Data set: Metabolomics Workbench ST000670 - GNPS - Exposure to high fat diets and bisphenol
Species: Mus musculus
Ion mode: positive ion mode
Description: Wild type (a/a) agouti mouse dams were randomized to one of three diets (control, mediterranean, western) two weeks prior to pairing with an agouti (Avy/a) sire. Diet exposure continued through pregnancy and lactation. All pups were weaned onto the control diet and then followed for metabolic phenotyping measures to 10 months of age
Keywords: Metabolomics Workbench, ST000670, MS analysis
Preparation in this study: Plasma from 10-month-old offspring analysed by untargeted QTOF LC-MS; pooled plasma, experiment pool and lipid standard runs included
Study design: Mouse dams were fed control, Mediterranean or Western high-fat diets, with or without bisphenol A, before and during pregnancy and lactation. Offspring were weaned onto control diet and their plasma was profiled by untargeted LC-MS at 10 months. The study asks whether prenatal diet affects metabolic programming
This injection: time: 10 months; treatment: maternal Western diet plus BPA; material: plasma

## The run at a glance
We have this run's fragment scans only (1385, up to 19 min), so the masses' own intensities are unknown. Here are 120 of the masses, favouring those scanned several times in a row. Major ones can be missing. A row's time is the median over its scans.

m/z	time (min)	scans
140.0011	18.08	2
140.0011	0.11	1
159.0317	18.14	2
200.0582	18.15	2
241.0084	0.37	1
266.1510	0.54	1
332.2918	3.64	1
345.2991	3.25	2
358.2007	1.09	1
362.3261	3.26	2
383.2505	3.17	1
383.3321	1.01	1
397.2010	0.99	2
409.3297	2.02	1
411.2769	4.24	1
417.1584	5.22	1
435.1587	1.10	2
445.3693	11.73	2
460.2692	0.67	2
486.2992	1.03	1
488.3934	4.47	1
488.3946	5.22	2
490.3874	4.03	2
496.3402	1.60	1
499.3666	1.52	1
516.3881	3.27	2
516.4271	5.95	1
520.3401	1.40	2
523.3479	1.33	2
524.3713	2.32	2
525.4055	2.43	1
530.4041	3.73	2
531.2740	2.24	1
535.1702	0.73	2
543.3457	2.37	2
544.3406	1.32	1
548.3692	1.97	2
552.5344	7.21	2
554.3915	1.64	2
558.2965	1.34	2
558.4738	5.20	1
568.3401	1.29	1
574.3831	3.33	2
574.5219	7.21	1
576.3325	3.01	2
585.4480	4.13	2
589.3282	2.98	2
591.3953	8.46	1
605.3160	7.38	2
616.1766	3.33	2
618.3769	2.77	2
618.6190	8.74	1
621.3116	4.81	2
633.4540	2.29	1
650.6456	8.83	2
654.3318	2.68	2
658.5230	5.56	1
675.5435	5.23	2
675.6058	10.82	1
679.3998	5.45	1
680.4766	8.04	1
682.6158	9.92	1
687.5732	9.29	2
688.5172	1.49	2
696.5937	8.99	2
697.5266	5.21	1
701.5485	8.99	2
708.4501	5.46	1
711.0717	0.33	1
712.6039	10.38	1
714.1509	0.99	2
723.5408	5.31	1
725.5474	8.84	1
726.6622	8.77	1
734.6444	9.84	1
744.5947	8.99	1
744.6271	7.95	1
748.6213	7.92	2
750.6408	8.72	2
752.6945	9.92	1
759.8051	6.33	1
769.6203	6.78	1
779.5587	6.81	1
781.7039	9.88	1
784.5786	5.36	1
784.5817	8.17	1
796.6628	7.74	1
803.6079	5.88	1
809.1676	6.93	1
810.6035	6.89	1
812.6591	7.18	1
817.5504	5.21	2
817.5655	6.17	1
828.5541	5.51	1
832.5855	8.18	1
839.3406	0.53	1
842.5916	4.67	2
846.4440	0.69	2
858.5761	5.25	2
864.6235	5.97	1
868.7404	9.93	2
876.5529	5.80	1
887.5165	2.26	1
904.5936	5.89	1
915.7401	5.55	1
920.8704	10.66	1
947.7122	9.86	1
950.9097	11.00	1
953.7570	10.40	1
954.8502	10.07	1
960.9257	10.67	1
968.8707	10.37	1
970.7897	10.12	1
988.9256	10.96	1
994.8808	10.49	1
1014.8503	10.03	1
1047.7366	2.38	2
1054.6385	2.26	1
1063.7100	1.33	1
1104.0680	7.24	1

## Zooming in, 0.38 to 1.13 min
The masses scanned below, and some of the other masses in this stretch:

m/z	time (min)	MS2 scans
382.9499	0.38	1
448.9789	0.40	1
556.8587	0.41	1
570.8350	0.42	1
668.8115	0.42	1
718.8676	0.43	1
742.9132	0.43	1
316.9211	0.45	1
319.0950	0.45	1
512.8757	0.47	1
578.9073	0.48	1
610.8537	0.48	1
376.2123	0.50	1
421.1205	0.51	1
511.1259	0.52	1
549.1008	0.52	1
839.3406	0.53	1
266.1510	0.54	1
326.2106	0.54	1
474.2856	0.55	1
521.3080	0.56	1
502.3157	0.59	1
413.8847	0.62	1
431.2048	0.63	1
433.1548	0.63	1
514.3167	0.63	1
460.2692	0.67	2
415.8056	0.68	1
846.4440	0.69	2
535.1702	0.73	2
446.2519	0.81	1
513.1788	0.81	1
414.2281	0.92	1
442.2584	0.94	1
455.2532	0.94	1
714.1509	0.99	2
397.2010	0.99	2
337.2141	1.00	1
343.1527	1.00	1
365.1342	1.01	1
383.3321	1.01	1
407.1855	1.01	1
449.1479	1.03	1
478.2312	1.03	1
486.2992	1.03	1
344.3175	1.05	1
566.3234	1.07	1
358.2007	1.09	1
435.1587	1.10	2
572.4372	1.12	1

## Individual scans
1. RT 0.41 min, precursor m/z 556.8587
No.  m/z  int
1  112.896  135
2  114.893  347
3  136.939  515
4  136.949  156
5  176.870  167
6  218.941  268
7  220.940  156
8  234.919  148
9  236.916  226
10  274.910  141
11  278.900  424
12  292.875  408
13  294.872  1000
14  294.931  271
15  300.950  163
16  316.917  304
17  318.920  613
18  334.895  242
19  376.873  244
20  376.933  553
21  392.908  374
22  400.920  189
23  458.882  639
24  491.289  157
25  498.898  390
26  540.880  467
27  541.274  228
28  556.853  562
Reads as inorganic or metal-containing ion. Confidence 0.80.

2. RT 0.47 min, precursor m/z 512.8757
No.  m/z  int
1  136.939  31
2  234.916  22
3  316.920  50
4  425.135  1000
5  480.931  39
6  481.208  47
Reads as inorganic or metal-containing ion. A better scan would help confirm this. Confidence 0.76.

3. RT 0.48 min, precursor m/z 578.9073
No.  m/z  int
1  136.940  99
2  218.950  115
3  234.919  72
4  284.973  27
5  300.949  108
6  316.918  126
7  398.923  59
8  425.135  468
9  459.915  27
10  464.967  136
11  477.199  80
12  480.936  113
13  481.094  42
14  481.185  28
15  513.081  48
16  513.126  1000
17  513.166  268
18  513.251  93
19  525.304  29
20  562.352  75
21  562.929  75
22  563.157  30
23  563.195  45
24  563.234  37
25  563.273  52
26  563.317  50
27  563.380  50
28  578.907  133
Reads as inorganic or metal-containing ion. A better scan would help confirm this. Confidence 0.68.

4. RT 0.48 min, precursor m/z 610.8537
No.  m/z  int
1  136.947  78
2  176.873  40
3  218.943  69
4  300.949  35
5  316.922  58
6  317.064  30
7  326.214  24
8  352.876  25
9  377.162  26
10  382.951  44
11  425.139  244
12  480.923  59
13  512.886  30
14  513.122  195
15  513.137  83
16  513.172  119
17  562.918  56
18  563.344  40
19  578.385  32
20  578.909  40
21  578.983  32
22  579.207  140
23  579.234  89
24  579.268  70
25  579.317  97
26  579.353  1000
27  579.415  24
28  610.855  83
Reads as inorganic or metal-containing ion. A better scan would help confirm this. Confidence 0.55.

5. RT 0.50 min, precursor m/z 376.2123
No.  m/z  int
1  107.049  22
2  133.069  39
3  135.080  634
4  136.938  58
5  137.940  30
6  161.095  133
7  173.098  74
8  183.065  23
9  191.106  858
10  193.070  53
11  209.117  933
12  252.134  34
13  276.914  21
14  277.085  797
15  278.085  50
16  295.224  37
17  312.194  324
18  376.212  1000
[M+NH4]+ of C21H26O5, probably Bisphenol A (2,3-dihydroxypropyl) glycidyl ether, CC(C)(c1ccc(OCC(O)CO)cc1)c1ccc(OCC2CO2)cc1. Confidence 0.84. Likely class: Benzene and substituted derivatives.
Candidates for C21H26O5 [M+NH4]+, with the chance of each:
  Bisphenol A (2,3-dihydroxypropyl) glycidyl ether, CC(C)(c1ccc(OCC(O)CO)cc1)c1ccc(OCC2CO2)cc1 0.84
  other 0.16
Assigned peaks:
  135.080 = C9H11O+
  161.095 = C11H13O+
  173.098 = C12H13O+
  191.106 = C12H15O2+ (piece *C(C)(C)c1ccc(OCC2CO2)cc1)
  209.117 = C12H17O3+ (piece *C(C)(C)c1ccc(OCC(O)CO)cc1)
  376.212 = C21H30NO5+ precursor

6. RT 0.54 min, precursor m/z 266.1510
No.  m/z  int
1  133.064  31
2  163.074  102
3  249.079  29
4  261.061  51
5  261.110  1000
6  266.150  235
Ion formula probably C13H25KNO2+. Another ion of the same compound would help confirm this. Much of the strong signal is not assigned to this ion.

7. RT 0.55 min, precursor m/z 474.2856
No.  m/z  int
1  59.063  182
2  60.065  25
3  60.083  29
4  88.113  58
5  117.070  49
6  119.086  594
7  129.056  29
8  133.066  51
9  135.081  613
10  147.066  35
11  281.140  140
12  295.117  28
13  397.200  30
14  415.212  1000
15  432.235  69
Neutral losses: C3H9N to 415.212. Formula candidates: C27H40NO6+, score 0.52. Assuming C27H40NO6+: assigned product ions: 432.235 C24H34NO6+, 415.212 C24H31O6+, 281.140 C15H21O5+, 135.081 C9H11O+, 133.066 C9H9O+, 119.086 C9H11+, 117.070 C9H9+, 88.113 C5H14N+.

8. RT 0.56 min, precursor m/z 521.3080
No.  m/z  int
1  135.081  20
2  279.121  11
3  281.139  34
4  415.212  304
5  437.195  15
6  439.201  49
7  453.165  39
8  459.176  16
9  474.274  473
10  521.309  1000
Ion formula probably C24H50KO9+. Another ion of the same compound would help confirm this.

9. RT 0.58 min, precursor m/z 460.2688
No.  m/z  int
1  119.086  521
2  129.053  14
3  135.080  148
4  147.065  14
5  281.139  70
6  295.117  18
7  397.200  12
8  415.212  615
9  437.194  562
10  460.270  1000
Ion formula probably C26H38NO6+. Confidence 0.59.
Assigned peaks:
  119.086 = C9H11+
  135.080 = C9H11O+
  281.139 = C15H21O5+ (C11H17NO lost)
  415.212 = C24H31O6+ (C2H7N lost)
  460.270 = C26H38NO6+ precursor

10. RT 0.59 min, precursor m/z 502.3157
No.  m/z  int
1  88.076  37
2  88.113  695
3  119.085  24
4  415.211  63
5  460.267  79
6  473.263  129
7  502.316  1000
Neutral losses: C3H6 to 460.267. By mass alone: 88.113 C5H14N+, 88.076 C4H10NO+. Formula candidates: C29H44NO6+, score 0.27; C22H49NO9P+, score 0.16.

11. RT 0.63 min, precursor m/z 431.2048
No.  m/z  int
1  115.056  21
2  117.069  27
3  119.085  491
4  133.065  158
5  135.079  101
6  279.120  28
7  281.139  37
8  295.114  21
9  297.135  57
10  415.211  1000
By mass alone: 119.085 C9H11+. Formula candidates: C22H32NaO7+, score 0.39.

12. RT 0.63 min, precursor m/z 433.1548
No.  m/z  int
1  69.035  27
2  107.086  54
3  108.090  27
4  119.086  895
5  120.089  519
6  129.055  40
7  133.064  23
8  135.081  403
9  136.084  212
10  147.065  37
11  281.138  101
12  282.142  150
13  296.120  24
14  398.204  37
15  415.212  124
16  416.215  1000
By mass alone: 119.086 C9H11+, 107.086 C8H11+.

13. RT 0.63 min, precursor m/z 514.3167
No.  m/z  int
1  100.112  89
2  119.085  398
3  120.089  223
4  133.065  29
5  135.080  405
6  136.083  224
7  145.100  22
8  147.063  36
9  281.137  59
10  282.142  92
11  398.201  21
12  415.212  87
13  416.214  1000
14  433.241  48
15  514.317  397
By mass alone: 119.085 C9H11+, 100.112 C6H14N+.

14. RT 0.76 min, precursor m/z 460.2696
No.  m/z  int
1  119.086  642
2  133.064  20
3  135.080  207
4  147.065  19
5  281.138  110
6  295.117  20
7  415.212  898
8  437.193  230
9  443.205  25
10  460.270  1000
Ion formula probably C26H38NO6+. Confidence 0.59.
Assigned peaks:
  119.086 = C9H11+
  135.080 = C9H11O+
  281.138 = C15H21O5+ (C11H17NO lost)
  415.212 = C24H31O6+ (C2H7N lost)
  460.270 = C26H38NO6+ precursor

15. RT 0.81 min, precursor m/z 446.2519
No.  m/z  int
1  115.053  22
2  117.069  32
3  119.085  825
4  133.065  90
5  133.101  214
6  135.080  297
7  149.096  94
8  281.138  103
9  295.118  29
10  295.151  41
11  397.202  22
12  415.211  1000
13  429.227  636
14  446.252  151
Neutral losses: NH3 to 429.227, CH5N to 415.211. By mass alone: 119.085 C9H11+. Formula candidates: C23H37NNaO6+, score 0.41.

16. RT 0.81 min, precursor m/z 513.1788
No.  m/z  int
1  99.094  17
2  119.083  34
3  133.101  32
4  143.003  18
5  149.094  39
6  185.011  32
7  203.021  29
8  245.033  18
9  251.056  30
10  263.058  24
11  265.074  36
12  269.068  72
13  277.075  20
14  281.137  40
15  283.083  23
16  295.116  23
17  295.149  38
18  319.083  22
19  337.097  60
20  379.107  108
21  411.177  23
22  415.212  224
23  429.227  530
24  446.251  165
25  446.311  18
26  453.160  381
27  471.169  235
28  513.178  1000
Neutral losses: C2H2O to 471.169, C2H4O2 to 453.160. By mass alone: 133.101 C10H13+.

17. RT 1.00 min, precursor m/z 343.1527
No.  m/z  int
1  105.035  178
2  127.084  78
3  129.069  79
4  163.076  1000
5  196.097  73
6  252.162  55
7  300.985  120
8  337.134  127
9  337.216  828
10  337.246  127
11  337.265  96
Likely Di(propylene glycol) dibenzoate, CC(COCC(C)OC(=O)c1ccccc1)OC(=O)c1ccccc1 or a close isomer (C20H22O5, [M+H]+).

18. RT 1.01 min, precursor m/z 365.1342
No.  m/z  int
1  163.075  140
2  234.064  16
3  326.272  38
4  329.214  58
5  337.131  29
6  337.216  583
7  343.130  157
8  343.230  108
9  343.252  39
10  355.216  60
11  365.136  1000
Elutes with scan 17, and the two masses fit one molecule, C20H22O5, as [M+H]+ there and [M+Na]+ here. So this ion is probably C20H22NaO5+.

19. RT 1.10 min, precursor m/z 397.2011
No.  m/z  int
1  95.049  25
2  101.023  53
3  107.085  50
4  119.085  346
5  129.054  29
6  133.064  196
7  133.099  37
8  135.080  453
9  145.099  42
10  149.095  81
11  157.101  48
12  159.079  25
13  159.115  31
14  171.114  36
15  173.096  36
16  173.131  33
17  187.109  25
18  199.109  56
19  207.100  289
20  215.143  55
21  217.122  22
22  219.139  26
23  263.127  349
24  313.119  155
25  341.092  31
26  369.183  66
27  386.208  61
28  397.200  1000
Ion formula probably C24H29O5+. Confidence 0.58.
Candidates for C24H30O6 [M+H-H2O]+, with the chance of each:
  Dimethyldibenzylidene sorbitol, Cc1ccc(C2OC3COC(c4ccc(C)c(C)c4)OC3C(C(O)CO)O2)cc1C 0.10
  Cc1cc(C)cc(C2OC3COC(c4cc(C)cc(C)c4)OC3C(C(O)CO)O2)c1 0.03
  other 0.87
Assigned peaks:
  95.049 = C6H7O+
  101.023 = C4H5O3+
  107.085 = C8H11+
  119.085 = C9H11+
  129.054 = C6H9O3+
  133.064 = C9H9O+
  135.080 = C9H11O+
  149.095 = C10H13O+
  157.101 = C12H13+
  159.079 = C11H11O+
  173.096 = C12H13O+
  173.131 = C13H17+
  207.100 = C12H15O3+ (C12H14O2 lost)
  215.143 = C15H19O+ (C9H10O4 lost)
  217.122 = C14H17O2+ (C10H12O3 lost)
  219.139 = C14H19O2+ (C10H10O3 lost)
  263.127 = C15H19O4+ (C9H10O lost)
  397.200 = C24H29O5+ precursor

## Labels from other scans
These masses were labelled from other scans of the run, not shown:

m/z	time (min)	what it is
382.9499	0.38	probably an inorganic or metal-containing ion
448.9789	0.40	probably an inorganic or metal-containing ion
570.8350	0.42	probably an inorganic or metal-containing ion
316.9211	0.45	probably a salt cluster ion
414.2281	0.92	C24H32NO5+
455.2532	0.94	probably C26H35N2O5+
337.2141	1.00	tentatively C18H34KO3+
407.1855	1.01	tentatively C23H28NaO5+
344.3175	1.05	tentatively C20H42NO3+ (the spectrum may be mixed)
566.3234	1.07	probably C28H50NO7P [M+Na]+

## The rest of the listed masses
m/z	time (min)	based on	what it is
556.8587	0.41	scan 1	probably an inorganic or metal-containing ion
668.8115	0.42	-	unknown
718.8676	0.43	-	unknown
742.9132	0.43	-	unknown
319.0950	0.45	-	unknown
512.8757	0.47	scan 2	probably an inorganic or metal-containing ion
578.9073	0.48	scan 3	probably an inorganic or metal-containing ion
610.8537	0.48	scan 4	probably an inorganic or metal-containing ion
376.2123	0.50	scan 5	likely Bisphenol A (2,3-dihydroxypropyl) glycidyl ether, C21H26O5 [M+NH4]+, usually a lab contaminant
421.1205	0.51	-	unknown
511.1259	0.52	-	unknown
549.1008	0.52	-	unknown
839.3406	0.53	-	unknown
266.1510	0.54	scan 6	tentatively C13H25KNO2+ (the spectrum may be mixed)
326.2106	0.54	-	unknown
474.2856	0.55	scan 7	unknown
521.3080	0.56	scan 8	tentatively C24H50KO9+
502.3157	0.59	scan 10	unknown
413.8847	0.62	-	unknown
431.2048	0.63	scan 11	unknown
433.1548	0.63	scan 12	unknown
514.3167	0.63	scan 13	unknown
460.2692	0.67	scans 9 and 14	tentatively C26H38NO6+
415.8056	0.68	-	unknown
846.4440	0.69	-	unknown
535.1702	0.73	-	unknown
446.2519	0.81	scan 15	unknown
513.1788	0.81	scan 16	unknown
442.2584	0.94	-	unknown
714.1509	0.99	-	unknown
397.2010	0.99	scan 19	tentatively C24H29O5+
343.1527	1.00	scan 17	likely Di(propylene glycol) dibenzoate or an isomer, C20H22O5 [M+H]+, usually a lab contaminant
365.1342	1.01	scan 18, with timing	probably [M+Na]+ of the molecule that gives 343.1527 (likely Di(propylene glycol) dibenzoate or an isomer), usually a lab contaminant
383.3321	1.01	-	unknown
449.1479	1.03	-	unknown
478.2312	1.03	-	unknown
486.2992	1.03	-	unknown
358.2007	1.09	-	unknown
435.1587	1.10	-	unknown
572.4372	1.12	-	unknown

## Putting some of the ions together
- At 1.00 min, 2 masses probably come from one molecule, likely Di(propylene glycol) dibenzoate or an isomer (C20H22O5), usually a lab contaminant: 343.1527 [M+H]+ and 365.1342 [M+Na]+.